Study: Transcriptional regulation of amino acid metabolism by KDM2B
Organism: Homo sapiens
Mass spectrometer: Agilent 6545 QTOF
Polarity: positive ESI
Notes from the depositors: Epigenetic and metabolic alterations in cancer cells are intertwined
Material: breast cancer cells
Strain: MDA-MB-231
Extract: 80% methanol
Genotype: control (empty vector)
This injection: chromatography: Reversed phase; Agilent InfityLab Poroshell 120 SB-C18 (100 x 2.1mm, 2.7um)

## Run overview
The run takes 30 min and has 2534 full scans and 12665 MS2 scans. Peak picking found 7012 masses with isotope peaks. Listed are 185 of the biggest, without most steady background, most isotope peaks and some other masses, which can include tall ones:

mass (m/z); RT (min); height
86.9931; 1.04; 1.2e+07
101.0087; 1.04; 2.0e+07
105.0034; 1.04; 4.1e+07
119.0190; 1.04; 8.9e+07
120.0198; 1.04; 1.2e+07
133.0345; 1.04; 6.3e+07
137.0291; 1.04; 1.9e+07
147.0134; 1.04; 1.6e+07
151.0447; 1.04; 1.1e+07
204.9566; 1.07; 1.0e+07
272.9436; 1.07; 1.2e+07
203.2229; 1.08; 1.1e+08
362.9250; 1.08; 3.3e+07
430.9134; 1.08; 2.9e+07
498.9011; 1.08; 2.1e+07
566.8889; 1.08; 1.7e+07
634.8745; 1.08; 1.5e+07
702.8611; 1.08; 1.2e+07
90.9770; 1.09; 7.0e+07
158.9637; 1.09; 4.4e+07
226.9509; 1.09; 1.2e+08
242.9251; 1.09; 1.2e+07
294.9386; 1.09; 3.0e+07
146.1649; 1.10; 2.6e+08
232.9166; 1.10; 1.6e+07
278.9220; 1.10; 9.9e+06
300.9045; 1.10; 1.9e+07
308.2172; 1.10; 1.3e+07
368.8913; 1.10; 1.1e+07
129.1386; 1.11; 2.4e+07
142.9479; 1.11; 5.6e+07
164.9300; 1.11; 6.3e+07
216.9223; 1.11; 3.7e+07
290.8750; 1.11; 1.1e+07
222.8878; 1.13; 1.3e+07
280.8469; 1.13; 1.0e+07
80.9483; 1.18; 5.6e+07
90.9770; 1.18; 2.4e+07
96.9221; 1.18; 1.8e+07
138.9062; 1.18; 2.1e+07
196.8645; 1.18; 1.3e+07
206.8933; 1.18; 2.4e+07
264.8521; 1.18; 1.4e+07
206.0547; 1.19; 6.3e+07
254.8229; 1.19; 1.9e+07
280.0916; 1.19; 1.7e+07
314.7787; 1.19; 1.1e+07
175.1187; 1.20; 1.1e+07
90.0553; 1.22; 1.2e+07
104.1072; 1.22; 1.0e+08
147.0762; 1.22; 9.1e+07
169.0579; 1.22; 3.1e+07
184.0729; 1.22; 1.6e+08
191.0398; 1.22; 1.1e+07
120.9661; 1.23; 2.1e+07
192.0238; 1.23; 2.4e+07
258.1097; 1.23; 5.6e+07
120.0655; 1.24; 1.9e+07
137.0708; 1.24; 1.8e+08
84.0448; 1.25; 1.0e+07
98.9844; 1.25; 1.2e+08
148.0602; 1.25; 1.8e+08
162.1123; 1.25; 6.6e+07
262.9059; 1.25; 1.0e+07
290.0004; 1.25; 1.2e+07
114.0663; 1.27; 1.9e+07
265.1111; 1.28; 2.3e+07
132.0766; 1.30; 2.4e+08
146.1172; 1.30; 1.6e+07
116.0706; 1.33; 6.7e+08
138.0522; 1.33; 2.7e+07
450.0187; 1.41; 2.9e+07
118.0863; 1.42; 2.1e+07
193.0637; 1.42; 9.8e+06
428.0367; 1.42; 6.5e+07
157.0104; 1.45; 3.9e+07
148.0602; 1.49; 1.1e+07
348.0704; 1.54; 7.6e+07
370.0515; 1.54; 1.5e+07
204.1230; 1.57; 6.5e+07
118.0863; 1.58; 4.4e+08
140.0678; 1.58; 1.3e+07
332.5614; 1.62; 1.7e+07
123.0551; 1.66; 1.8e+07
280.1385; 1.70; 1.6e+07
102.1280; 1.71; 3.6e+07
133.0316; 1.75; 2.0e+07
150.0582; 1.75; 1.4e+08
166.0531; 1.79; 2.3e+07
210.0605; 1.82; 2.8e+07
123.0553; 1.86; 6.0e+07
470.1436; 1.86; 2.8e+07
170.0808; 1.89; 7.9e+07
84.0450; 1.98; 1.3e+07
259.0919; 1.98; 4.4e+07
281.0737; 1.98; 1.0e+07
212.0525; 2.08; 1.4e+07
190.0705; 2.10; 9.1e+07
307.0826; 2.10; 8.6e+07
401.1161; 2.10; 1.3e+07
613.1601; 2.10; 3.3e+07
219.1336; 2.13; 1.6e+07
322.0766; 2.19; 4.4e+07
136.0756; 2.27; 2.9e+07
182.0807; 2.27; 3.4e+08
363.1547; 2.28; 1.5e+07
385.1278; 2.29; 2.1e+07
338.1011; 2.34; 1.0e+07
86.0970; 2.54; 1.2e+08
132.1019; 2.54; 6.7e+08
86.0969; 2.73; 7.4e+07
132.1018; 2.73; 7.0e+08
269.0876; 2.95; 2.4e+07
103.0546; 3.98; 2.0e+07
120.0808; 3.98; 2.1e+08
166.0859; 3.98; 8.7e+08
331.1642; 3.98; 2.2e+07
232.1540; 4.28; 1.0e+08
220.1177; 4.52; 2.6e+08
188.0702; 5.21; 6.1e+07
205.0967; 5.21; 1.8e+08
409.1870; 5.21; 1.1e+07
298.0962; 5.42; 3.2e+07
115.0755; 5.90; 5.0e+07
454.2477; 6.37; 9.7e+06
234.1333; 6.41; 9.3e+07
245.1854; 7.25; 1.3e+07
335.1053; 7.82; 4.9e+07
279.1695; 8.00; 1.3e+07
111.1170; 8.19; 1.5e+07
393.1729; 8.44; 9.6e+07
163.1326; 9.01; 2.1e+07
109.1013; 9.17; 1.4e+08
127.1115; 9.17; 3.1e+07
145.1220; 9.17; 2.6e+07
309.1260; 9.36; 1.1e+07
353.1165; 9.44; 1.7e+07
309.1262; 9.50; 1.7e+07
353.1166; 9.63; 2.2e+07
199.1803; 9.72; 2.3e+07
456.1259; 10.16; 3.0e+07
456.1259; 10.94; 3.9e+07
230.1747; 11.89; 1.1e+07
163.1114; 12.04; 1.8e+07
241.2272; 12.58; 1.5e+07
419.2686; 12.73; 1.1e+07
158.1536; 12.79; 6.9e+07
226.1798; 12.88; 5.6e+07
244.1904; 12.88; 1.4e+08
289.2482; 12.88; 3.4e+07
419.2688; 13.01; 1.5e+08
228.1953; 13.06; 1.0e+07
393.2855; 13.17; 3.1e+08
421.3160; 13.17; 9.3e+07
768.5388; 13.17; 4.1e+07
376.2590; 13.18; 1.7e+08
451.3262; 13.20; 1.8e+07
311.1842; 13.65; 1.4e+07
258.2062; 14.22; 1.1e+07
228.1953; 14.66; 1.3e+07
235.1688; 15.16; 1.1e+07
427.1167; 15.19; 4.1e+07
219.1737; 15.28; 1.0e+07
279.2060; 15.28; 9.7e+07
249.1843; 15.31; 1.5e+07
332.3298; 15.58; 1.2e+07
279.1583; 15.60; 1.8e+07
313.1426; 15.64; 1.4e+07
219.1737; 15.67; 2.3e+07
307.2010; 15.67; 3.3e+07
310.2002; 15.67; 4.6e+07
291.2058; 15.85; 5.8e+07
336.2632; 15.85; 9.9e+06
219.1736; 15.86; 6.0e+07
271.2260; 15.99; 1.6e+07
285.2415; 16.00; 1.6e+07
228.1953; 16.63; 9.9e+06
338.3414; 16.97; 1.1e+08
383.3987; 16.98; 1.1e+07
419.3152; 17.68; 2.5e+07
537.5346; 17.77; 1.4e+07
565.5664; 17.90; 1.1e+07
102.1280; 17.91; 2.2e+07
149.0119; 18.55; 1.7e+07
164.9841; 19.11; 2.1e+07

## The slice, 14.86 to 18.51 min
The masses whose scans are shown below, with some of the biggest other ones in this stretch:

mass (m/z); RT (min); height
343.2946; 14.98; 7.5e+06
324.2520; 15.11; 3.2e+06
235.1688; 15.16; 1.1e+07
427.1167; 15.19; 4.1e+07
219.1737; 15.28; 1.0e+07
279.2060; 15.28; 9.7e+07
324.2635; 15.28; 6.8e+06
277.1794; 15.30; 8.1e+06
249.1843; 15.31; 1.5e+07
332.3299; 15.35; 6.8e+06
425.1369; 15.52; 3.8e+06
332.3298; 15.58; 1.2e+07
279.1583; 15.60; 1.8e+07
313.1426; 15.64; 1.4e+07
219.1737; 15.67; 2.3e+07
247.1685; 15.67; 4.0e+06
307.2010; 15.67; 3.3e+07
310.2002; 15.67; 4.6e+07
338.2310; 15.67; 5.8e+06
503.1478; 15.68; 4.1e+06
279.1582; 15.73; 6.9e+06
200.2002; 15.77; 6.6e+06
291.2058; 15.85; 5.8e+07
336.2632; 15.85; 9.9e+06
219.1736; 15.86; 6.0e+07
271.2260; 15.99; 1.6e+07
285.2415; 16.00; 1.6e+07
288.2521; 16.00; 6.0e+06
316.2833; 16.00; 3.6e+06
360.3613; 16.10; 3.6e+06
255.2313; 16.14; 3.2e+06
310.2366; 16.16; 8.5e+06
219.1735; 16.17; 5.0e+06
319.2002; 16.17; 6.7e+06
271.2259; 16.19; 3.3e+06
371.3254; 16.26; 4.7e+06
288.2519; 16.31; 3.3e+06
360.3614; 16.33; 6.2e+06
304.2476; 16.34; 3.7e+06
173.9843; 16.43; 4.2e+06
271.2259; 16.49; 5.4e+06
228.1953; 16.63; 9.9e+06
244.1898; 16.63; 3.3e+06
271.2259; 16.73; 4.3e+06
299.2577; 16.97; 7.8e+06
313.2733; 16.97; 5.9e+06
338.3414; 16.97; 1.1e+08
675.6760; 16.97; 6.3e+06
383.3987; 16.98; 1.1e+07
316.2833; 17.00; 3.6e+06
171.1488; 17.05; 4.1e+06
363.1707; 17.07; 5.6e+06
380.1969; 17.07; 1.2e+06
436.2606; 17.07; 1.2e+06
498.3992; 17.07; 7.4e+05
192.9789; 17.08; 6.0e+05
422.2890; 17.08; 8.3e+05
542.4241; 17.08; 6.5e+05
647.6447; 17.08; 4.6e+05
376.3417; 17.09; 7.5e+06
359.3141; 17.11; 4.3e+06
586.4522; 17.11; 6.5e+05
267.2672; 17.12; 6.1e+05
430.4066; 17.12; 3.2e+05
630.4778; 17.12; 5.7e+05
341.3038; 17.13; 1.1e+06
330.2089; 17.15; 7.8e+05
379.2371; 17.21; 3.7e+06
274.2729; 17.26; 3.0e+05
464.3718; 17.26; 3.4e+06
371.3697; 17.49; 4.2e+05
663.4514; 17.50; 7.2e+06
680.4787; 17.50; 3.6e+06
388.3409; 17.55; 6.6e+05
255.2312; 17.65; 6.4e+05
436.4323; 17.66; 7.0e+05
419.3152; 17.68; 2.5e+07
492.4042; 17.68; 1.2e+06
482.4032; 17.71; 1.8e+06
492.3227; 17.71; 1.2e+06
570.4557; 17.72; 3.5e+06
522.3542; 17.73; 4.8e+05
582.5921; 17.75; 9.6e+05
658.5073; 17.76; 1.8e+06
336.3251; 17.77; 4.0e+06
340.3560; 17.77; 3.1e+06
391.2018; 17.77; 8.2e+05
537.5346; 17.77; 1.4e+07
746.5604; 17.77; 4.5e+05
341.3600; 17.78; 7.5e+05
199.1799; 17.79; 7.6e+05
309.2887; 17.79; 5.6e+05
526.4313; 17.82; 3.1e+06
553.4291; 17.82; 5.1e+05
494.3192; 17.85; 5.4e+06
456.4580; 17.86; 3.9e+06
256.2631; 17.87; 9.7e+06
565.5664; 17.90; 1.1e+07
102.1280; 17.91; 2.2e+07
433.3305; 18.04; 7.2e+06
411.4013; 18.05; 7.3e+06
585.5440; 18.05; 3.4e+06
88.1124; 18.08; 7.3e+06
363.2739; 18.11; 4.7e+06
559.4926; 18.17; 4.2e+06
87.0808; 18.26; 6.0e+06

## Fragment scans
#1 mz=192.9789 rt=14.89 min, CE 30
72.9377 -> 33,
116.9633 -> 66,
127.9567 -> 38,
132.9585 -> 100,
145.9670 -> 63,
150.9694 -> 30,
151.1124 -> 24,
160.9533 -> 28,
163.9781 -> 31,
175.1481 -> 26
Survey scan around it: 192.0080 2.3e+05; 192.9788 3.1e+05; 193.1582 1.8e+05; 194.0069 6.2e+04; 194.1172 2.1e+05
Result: Likely inorganic or metal-containing ion. Confidence 0.80.

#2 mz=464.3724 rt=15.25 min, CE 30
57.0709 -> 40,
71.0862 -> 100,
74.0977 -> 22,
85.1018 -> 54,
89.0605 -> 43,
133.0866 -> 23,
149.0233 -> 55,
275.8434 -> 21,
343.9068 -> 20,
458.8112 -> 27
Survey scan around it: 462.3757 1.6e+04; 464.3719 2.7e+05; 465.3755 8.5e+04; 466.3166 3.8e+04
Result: Ion formula C28H50NO4+; adduct and structure open. Confidence 1.00.
Assigned peaks: 57.0709 C4H9+; 71.0862 C5H11+; 85.1018 C6H13+; 149.0233 C8H5O3+

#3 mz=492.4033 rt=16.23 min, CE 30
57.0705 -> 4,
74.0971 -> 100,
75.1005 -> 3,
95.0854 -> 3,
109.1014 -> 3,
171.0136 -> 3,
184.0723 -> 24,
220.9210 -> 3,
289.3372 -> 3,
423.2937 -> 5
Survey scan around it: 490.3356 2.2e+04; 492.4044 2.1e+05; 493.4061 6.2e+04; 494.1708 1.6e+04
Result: Ion formula probably C30H54NO4+. Confidence 0.50.

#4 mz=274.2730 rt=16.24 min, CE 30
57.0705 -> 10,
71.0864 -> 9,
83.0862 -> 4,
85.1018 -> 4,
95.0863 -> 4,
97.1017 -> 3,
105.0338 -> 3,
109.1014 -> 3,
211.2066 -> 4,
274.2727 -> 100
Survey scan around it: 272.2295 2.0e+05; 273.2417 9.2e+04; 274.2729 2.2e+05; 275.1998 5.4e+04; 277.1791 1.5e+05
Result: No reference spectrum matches. No confident formula. Small ions: 85.1018 C6H13+, 57.0705 C4H9+.

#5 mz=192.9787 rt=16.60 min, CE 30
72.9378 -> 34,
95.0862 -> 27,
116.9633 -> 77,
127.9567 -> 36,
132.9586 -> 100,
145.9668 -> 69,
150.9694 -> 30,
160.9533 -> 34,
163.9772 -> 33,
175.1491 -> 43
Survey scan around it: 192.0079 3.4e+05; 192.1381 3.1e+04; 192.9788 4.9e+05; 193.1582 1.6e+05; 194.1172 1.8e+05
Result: Likely inorganic or metal-containing ion. Confidence 0.80.

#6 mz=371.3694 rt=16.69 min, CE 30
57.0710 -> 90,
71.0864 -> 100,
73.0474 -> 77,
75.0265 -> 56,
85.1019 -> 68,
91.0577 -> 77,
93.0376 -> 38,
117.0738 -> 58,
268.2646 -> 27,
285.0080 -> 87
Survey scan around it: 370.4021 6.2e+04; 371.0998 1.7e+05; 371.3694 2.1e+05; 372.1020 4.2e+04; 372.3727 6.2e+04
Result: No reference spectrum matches. No confident formula. Small ions: 85.1019 C6H13+.

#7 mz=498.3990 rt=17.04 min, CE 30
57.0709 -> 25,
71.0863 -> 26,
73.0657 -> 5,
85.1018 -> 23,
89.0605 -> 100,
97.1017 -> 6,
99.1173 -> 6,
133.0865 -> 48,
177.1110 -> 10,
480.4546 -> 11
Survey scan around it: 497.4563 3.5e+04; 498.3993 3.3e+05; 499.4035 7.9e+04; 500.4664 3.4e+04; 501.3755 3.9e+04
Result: C25H56NO8+; most likely C25H52O8 as [M+NH4]+. No structure assigned. Confidence 0.97. Class: Organooxygen compounds.
Possible structures for C25H52O8 [M+NH4]+ (probability): CCCCCCCCCCCOCCOCCOCCOCCOCCOCCOCCO, p=47%; something else, p=53%
Assigned peaks: 57.0709 C4H9+; 71.0863 C5H11+; 73.0657 C4H9O+; 85.1018 C6H13+; 89.0605 C4H9O2+; 97.1017 C7H13+; 99.1173 C7H15+; 133.0865 C6H13O3+

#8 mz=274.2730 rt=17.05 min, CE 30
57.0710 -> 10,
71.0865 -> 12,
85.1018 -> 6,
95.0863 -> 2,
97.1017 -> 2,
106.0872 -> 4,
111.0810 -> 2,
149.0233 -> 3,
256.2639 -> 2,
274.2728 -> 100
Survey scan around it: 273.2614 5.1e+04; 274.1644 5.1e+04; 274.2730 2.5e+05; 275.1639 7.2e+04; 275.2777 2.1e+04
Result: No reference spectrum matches. No confident formula. Precursor loses H2O to 256.2639. Small ions: 85.1018 C6H13+.

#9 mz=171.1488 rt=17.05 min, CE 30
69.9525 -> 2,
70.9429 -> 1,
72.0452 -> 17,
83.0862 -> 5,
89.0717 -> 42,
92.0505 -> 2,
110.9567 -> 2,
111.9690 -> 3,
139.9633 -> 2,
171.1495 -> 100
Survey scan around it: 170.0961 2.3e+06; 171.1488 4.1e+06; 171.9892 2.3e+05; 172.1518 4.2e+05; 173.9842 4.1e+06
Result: Tentatively 3-Cyclohexyl-1,1-dimethylurea, CN(C)C(=O)NC1CCCCC1 (C9H18N2O, [M+H]+). Confidence 0.64.
Possible structures for C9H18N2O [M+H]+ (probability): 3-Cyclohexyl-1,1-dimethylurea, CN(C)C(=O)NC1CCCCC1, p=64%; something else, p=36%
Assigned peaks: 72.0452 C3H6NO+ loss of C6H13N; 83.0862 C6H11+ loss of C3H8N2O; 89.0717 C3H9N2O+ loss of C6H10; 92.0505 C6H6N+; 171.1495 C9H19N2O+ (precursor)

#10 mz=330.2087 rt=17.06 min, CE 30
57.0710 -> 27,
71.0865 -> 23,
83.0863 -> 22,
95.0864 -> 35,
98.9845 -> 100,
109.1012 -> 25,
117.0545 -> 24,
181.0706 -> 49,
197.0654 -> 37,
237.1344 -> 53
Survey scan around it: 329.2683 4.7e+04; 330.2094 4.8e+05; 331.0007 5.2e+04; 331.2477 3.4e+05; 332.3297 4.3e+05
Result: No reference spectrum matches. No confident formula. Small ions: 109.1012 C8H13+, 95.0864 C7H11+, 83.0863 C6H11+.

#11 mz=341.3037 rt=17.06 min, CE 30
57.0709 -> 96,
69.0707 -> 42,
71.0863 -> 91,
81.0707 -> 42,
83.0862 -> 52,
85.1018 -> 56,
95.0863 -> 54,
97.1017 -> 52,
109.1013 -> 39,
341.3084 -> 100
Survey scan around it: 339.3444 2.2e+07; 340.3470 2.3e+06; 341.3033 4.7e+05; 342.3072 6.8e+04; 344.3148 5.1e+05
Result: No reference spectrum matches. No confident formula. Small ions: 109.1013 C8H13+, 97.1017 C7H13+, 95.0863 C7H11+, 85.1018 C6H13+, 83.0862 C6H11+.

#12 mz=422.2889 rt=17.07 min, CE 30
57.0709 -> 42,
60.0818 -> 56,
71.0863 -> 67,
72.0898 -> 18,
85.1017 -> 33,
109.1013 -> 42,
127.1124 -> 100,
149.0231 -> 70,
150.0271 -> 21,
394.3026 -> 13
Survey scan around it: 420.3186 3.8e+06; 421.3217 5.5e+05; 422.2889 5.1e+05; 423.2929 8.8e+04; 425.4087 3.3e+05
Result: Ion formula C24H40NO5+; adduct and structure open. Confidence 0.94.
Assigned peaks: 57.0709 C4H9+; 71.0863 C5H11+; 85.1017 C6H13+; 109.1013 C8H13+; 127.1124 C8H15O+; 149.0231 C8H5O3+

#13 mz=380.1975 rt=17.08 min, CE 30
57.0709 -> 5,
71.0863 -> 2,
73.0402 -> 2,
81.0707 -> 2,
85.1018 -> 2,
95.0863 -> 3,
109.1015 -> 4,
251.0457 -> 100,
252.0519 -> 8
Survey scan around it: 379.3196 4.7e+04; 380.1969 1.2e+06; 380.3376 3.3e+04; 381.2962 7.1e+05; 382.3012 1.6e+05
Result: Ion formula probably C20H31NO4P+.

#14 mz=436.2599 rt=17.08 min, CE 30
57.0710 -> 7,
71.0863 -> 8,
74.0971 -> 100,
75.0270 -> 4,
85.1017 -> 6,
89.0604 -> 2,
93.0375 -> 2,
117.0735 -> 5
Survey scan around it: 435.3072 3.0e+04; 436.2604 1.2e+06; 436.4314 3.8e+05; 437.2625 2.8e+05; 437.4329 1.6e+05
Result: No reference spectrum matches. No confident formula. Small ions: 85.1017 C6H13+, 74.0971 C4H12N+.

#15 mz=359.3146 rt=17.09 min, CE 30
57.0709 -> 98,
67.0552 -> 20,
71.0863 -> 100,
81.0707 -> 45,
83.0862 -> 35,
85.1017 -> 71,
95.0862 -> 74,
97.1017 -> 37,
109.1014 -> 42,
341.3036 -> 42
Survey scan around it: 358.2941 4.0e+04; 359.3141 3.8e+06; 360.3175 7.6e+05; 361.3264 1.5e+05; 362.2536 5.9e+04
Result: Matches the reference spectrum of MG 18:0: C21H42O4, ion [M+H]+.
Assigned peaks: 57.0709 C4H9+; 67.0552 C5H7+; 71.0863 C5H11+; 81.0707 C6H9+; 83.0862 C6H11+; 85.1017 C6H13+; 95.0862 C7H11+; 97.1017 C7H13+; 109.1014 C8H13+

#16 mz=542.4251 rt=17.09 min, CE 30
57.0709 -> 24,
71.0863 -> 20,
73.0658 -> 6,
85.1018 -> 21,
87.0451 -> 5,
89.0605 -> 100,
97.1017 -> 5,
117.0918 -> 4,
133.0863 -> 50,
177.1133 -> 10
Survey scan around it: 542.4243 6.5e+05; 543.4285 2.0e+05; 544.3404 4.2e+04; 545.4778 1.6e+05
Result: Tentatively CCCCCCCCCCCOCCOCCOCCOCCOCCOCCOCCOCCO or a related isomer (C27H56O9, [M+NH4]+). Confidence 0.60.
Assigned peaks: 57.0709 C4H9+; 71.0863 C5H11+; 73.0658 C4H9O+; 85.1018 C6H13+; 87.0451 C4H7O2+; 89.0605 C4H9O2+; 97.1017 C7H13+; 117.0918 C6H13O2+; 133.0863 C6H13O3+; 177.1133 C8H17O4+

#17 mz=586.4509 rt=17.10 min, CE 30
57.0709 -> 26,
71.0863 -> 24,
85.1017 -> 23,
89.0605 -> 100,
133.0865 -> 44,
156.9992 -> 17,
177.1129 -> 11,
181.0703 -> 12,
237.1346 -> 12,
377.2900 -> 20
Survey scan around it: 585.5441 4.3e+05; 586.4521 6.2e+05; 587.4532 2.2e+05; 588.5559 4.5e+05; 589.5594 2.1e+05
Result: C29H64NO10+; most likely C29H60O10 as [M+NH4]+. No structure assigned. Confidence 0.87.
Possible structures for C29H60O10 [M+NH4]+ (probability): CCCCCCCCCCCOCCOCCOCCOCCOCCOCCOCCOCCOCCO, p=48%; something else, p=52%
Assigned peaks: 57.0709 C4H9+; 71.0863 C5H11+; 85.1017 C6H13+; 89.0605 C4H9O2+; 133.0865 C6H13O3+; 177.1129 C8H17O4+; 237.1346 C10H21O6+

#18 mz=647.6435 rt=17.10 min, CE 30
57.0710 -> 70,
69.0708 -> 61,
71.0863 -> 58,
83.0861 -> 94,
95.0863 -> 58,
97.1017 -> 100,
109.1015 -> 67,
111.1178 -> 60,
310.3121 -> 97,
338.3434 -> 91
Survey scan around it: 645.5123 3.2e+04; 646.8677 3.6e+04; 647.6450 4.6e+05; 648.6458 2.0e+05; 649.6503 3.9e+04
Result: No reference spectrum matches. Candidate ion formulas, none certain: C42H83N2O2+, score 0.57. Assuming C42H83N2O2+: assigned product ions: 338.3434 C22H44NO+, 310.3121 C20H40NO+, 111.1178 C8H15+, 109.1015 C8H13+, 97.1017 C7H13+, 95.0863 C7H11+, 83.0861 C6H11+, 71.0863 C5H11+, 69.0708 C5H9+, 57.0710 C4H9+.

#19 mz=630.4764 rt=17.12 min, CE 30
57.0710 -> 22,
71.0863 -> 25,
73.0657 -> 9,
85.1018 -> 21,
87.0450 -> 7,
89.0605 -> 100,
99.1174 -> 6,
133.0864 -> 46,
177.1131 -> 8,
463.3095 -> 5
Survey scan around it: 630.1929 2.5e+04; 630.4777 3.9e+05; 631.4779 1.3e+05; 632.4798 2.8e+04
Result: Tentatively CCCCCCCCCCCOCCOCCOCCOCCOCCOCCOCCOCCOCCOCCO or a related isomer (C31H64O11, [M+NH4]+). Confidence 0.60. Class: Organooxygen compounds.
Assigned peaks: 57.0710 C4H9+; 71.0863 C5H11+; 73.0657 C4H9O+; 85.1018 C6H13+; 87.0450 C4H7O2+; 89.0605 C4H9O2+; 99.1174 C7H15+; 133.0864 C6H13O3+; 177.1131 C8H17O4+

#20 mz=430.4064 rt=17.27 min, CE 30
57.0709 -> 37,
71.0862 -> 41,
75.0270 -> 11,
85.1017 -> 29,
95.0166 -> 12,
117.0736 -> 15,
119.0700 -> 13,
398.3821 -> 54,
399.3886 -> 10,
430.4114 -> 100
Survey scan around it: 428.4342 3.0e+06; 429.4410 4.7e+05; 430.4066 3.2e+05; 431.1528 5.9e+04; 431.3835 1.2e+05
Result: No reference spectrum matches. No confident formula. Precursor loses CH4O to 398.3821. Small ions: 85.1017 C6H13+, 71.0862 C5H11+.

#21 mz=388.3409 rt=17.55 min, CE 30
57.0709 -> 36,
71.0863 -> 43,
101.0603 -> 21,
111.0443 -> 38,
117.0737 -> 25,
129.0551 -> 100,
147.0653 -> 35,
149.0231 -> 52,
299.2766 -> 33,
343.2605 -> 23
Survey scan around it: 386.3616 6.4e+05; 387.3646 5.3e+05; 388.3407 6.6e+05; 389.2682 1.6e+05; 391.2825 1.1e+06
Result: Tentatively Di(2-ethylhexyl) adipate, CCCCC(CC)COC(=O)CCCCC(=O)OCC(CC)CCCC (C22H42O4, [M+NH4]+). Confidence 0.58.
Possible structures for C22H42O4 [M+NH4]+ (probability): Di(2-ethylhexyl) adipate, CCCCC(CC)COC(=O)CCCCC(=O)OCC(CC)CCCC, p=58%; Dioctyl adipate, CCCCCCCCOC(=O)CCCCC(=O)OCCCCCCCC, p=21%; something else, p=21%
Assigned peaks: 57.0709 C4H9+; 71.0863 C5H11+; 101.0603 C5H9O2+; 111.0443 C6H7O2+; 129.0551 C6H9O3+; 147.0653 C6H11O4+

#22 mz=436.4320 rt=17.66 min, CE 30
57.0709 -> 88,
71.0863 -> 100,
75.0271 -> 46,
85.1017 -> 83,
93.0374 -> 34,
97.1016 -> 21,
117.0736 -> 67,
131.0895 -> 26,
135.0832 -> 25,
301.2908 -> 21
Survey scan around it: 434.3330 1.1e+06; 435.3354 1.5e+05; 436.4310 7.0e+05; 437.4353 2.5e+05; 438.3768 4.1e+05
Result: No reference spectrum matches. No confident formula. Small ions: 97.1016 C7H13+, 85.1017 C6H13+.

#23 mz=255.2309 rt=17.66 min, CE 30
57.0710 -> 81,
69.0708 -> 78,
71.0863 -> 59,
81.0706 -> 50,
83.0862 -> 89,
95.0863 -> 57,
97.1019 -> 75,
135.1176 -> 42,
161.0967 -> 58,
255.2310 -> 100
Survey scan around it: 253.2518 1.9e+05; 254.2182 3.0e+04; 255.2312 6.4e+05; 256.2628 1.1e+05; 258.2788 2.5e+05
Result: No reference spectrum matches. No confident formula. Small ions: 97.1019 C7H13+, 95.0863 C7H11+, 83.0862 C6H11+, 81.0706 C6H9+.

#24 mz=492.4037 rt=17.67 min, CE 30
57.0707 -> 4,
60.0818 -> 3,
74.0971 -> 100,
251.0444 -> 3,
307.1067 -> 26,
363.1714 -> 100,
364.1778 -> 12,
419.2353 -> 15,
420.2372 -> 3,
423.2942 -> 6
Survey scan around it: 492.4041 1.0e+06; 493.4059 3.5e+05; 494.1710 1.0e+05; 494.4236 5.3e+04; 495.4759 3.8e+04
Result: Ion formula probably C30H54NO4+. Some main peaks are unassigned, so the spectrum may be mixed.

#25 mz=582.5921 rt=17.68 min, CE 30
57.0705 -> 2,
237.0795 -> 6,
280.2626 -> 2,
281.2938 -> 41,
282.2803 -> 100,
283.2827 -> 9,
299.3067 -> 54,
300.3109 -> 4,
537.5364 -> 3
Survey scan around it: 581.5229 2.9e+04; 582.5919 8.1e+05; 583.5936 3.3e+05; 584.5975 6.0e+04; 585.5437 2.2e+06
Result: Tentatively N-[2-(hexadecanoylamino)ethyl]octadecanamide, CCCCCCCCCCCCCCCCCC(=O)NCCNC(=O)CCCCCCCCCCCCCCC or a related isomer (C36H72N2O2, [M+NH4]+). Confidence 0.64.
Assigned peaks: 282.2803 C18H36NO+; 299.3067 C18H39N2O+

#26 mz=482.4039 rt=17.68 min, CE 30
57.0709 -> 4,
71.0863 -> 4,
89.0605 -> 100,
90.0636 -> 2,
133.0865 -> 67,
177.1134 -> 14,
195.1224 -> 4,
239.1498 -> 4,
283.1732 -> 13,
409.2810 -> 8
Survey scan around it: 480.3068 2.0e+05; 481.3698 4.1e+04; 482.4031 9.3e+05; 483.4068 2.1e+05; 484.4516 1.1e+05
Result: C25H56NO7+; most likely C25H52O7 as [M+NH4]+. No structure assigned. Confidence 0.87.
Possible structures for C25H52O7 [M+NH4]+ (probability): CCCCCCCCCCCCCOCCOCCOCCOCCOCCOCCO, p=27%; CCCCCCCCCCCC(C)OCCOCCOCCOCCOCCOCCO (in silico), p=8%; something else, p=65%
Assigned peaks: 57.0709 C4H9+; 195.1224 C8H19O5+

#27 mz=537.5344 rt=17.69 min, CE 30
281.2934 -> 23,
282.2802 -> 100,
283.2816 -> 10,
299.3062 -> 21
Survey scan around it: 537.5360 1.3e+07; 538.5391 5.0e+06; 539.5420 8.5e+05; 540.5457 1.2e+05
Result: Tentatively N-[2-(hexadecanoylamino)ethyl]hexadecanamide, CCCCCCCCCCCCCCCC(=O)NCCNC(=O)CCCCCCCCCCCCCCC or a related isomer (C34H68N2O2, [M+H]+). Confidence 0.68.
Assigned peaks: 282.2802 C18H36NO+; 299.3062 C18H39N2O+

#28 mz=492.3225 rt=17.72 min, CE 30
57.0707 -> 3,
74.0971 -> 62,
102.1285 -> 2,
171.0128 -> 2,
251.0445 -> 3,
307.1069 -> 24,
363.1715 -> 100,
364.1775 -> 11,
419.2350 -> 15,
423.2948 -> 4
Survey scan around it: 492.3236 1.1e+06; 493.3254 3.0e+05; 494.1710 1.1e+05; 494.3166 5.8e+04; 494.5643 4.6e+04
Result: Ion formula probably C28H47NO4P+.

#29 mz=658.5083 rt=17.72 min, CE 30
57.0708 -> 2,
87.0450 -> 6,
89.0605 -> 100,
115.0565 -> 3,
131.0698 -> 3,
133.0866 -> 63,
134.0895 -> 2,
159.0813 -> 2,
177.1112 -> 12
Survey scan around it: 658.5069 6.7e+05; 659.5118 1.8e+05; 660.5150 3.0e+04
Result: C33H72NO11+; most likely C33H68O11 as [M+NH4]+. No structure assigned. Confidence 0.78.
Possible structures for C33H68O11 [M+NH4]+ (probability): C13-Alcohol-10-ethoxylate, CCCCCCCCCCCCCOCCOCCOCCOCCOCCOCCOCCOCCOCCOCCO, p=23%; CCCCCCCCCCCC(C)OCCOCCOCCOCCOCCOCCOCCOCCOCCOCCO, p=20%; CC(C)CCCCCCCCCCOCCOCCOCCOCCOCCOCCOCCOCCOCCOCCO, p=5%; something else, p=52%
Assigned peaks: 87.0450 C4H7O2+; 89.0605 C4H9O2+; 133.0866 C6H13O3+

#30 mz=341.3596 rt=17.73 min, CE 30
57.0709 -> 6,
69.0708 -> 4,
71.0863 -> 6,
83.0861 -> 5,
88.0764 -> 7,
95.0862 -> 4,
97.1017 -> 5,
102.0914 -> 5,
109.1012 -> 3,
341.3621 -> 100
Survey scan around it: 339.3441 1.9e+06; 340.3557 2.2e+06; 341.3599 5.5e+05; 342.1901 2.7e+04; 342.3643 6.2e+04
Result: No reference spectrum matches. No confident formula. Small ions: 109.1012 C8H13+, 102.0914 C5H12NO+, 97.1017 C7H13+, 95.0862 C7H11+, 88.0764 C4H10NO+, 83.0861 C6H11+.

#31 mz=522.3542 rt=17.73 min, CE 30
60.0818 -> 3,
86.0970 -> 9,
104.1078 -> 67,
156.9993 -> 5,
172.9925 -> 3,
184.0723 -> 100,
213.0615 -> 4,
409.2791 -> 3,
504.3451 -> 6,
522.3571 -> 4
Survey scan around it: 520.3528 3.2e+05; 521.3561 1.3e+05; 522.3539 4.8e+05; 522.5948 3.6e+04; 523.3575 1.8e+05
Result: Ion formula C26H53NO7P+; adduct and structure open.

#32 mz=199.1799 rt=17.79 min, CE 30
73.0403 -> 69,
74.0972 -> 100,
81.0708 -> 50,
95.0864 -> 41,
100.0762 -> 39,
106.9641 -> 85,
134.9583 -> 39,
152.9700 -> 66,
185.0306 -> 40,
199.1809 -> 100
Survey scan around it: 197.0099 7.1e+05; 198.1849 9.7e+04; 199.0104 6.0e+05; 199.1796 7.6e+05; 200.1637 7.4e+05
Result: C11H23N2O+; most likely C11H22N2O as [M+H]+. No structure assigned. This scan alone may not settle the call. Confidence 0.85.
Assigned peaks: 73.0403 C2H5N2O+; 74.0972 C4H12N+; 81.0708 C6H9+; 95.0864 C7H11+; 100.0762 C5H10NO+ loss of C6H13N; 199.1809 C11H23N2O+ (precursor)

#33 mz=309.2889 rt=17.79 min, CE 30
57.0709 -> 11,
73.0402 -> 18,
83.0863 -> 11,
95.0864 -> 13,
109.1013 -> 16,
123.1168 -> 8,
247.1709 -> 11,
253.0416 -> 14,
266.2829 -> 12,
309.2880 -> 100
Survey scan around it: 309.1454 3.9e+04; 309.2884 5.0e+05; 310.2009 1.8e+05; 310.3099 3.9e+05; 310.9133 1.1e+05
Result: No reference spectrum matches. No confident formula. Small ions: 109.1013 C8H13+, 95.0864 C7H11+, 83.0863 C6H11+, 73.0402 C2H5N2O+.

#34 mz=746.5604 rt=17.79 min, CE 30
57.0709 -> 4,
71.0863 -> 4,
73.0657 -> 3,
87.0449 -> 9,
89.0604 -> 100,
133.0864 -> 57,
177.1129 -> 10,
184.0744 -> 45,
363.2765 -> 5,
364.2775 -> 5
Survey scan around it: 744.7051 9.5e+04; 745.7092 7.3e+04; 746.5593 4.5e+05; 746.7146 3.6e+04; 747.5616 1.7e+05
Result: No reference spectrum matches. No confident formula. Small ions: 133.0864 C6H13O3+, 89.0604 C4H9O2+. Commonly read as 133.0864 (polyethylene glycol unit), 89.0604 (polyethylene glycol unit), though other structures fit.

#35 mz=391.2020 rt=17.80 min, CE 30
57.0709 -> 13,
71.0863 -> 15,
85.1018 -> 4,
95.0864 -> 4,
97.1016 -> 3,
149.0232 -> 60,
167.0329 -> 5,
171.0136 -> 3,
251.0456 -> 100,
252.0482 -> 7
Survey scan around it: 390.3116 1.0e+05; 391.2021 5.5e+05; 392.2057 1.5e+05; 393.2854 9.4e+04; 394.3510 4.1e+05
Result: [M+H]+ of C22H31O4P, probably Isodecyl diphenyl phosphate, CC(C)CCCCCCCOP(=O)(Oc1ccccc1)Oc1ccccc1.

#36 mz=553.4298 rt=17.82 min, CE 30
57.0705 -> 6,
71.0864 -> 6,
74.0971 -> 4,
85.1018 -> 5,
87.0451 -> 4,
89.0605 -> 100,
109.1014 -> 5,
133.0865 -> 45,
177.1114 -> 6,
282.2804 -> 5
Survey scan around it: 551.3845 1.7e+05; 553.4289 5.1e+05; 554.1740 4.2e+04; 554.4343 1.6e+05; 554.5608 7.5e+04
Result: C29H61O9+; most likely C29H60O9 as [M+H]+. No structure assigned. Confidence 0.92. Class: Organooxygen compounds. This scan alone may not settle the call.
Possible structures for C29H60O9 [M+H]+ (probability): CCCCCCCCCCCCCOCCOCCOCCOCCOCCOCCOCCOCCO, p=25%; CCCCCCC(C)CCCCCOCCOCCOCCOCCOCCOCCOCCOCCO (in silico), p=3%; something else, p=72%
Assigned peaks: 57.0705 C4H9+; 71.0864 C5H11+; 85.1018 C6H13+; 87.0451 C4H7O2+; 89.0605 C4H9O2+; 109.1014 C8H13+; 133.0865 C6H13O3+

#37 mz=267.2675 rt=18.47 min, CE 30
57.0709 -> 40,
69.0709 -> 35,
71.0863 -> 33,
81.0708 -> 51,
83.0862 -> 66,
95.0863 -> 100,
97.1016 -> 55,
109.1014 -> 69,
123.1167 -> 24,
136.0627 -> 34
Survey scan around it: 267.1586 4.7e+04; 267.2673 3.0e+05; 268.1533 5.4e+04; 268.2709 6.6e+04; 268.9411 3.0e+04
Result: Tentatively the lipid FOH 18:2 (C18H34O, [M+H]+). Confidence 0.52.
Assigned peaks: 57.0709 C4H9+; 69.0709 C5H9+; 71.0863 C5H11+; 81.0708 C6H9+; 83.0862 C6H11+; 95.0863 C7H11+; 97.1016 C7H13+; 109.1014 C8H13+; 123.1167 C9H15+

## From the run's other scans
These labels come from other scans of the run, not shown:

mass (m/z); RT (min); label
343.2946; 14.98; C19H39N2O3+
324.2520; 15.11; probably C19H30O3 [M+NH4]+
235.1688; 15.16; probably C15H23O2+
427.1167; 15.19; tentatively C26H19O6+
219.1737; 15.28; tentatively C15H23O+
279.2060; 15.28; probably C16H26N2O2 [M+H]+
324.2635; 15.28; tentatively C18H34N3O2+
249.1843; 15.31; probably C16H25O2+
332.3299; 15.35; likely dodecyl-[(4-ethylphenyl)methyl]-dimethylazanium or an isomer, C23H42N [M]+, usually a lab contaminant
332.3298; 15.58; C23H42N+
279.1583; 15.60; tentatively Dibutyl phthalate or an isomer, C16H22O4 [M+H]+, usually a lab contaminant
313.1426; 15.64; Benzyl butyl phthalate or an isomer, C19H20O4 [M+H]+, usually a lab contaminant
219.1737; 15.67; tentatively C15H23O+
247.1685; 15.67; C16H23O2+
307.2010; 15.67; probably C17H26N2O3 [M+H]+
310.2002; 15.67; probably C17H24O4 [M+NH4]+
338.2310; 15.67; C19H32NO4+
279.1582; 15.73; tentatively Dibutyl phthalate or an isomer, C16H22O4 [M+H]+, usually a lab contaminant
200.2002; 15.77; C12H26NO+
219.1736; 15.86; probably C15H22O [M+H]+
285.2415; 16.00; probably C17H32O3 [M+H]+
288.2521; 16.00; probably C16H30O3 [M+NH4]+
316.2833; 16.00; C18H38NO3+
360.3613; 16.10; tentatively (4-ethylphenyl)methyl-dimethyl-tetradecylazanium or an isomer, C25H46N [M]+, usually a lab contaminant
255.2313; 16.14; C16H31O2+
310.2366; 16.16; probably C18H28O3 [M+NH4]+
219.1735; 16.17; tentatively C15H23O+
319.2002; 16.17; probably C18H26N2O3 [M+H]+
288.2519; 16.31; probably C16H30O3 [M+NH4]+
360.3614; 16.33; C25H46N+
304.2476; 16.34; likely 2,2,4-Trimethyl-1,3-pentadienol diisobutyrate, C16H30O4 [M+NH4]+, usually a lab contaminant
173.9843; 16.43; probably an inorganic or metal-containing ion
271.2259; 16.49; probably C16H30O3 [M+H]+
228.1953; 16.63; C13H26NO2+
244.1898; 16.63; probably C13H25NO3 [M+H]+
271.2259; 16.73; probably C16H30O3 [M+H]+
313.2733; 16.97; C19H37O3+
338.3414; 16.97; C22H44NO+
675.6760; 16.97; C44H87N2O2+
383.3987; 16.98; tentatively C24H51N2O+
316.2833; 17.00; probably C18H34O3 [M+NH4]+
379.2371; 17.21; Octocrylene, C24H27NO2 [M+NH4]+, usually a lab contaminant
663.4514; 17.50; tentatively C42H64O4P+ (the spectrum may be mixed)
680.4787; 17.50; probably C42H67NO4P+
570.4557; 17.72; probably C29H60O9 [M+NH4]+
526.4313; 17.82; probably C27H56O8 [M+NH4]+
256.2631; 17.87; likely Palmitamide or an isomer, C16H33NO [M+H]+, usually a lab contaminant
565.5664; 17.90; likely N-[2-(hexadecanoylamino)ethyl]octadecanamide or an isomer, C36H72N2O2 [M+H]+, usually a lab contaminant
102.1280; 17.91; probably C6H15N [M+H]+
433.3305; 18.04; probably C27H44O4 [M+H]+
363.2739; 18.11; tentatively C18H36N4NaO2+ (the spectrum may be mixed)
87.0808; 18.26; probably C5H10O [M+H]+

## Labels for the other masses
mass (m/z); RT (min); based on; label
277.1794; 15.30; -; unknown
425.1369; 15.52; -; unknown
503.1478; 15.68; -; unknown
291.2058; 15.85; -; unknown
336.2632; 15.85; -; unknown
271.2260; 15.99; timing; probably [M+H]+ of the molecule that gives 288.2521 (C16H30O3)
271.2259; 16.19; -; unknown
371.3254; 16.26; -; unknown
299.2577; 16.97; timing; probably [M+H]+ of the molecule that gives 316.2833 (C18H34O3)
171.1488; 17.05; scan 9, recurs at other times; tentatively 3-Cyclohexyl-1,1-dimethylurea, C9H18N2O [M+H]+ (perhaps background, or a peak's tail)
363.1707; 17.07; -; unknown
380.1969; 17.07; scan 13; tentatively C20H31NO4P+
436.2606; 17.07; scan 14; unknown
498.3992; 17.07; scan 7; probably C25H52O8 [M+NH4]+
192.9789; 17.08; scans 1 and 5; probably an inorganic or metal-containing ion
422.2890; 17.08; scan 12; C24H40NO5+
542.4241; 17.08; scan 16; tentatively CCCCCCCCCCCOCCOCCOCCOCCOCCOCCOCCOCCO or an isomer, C27H56O9 [M+NH4]+, usually a lab contaminant
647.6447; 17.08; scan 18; unknown
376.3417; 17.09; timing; probably [M+NH4]+ of the molecule that gives 359.3141 (putatively MG 18:0)
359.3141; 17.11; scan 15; putatively MG 18:0, C21H42O4 [M+H]+
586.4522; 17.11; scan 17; probably C29H60O10 [M+NH4]+
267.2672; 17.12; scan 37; tentatively FOH 18:2, C18H34O [M+H]+
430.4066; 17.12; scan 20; unknown
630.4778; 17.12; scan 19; tentatively CCCCCCCCCCCOCCOCCOCCOCCOCCOCCOCCOCCOCCOCCO or an isomer, C31H64O11 [M+NH4]+, usually a lab contaminant
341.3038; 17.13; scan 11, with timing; probably [M+H-H2O]+ of the molecule that gives 359.3141 (putatively MG 18:0)
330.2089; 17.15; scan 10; unknown
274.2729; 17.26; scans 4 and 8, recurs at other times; unknown (perhaps background, or a peak's tail)
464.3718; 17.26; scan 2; C28H50NO4+
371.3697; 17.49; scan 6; unknown
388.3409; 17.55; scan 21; tentatively Di(2-ethylhexyl) adipate, C22H42O4 [M+NH4]+, usually a lab contaminant
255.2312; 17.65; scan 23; unknown
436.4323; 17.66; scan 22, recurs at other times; unknown (perhaps background, or a peak's tail)
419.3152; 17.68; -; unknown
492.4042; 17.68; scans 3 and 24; tentatively C30H54NO4+
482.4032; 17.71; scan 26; probably C25H52O7 [M+NH4]+
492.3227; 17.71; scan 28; tentatively C28H47NO4P+
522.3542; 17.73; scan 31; probably C26H53NO7P+
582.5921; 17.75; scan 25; tentatively N-[2-(hexadecanoylamino)ethyl]octadecanamide or an isomer, C36H72N2O2 [M+NH4]+, usually a lab contaminant
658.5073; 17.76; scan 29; probably C33H68O11 [M+NH4]+
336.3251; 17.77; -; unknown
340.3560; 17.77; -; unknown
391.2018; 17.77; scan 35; likely Isodecyl diphenyl phosphate, C22H31O4P [M+H]+, usually a lab contaminant
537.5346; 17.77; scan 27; tentatively N-[2-(hexadecanoylamino)ethyl]hexadecanamide or an isomer, C34H68N2O2 [M+H]+, usually a lab contaminant
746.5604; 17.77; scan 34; unknown
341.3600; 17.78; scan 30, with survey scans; probably an isotope peak of 340.3560
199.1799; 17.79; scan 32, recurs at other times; probably C11H22N2O [M+H]+ (perhaps background, or a peak's tail)
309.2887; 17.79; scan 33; unknown
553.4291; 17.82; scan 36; probably C29H60O9 [M+H]+
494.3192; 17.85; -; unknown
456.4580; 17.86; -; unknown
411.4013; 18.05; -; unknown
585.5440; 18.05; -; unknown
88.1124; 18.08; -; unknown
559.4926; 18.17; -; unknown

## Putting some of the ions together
- At 16.00 min, 2 masses probably come from one molecule, C16H30O3: 288.2521 [M+NH4]+ and 271.2260 [M+H]+.
- At 17.00 min, 2 masses probably come from one molecule, C18H34O3: 316.2833 [M+NH4]+ and 299.2577 [M+H]+.
- At 17.11 min, 3 masses probably come from one molecule, putatively MG 18:0 (C21H42O4): 359.3141 [M+H]+, 376.3417 [M+NH4]+ and 341.3038 [M+H-H2O]+.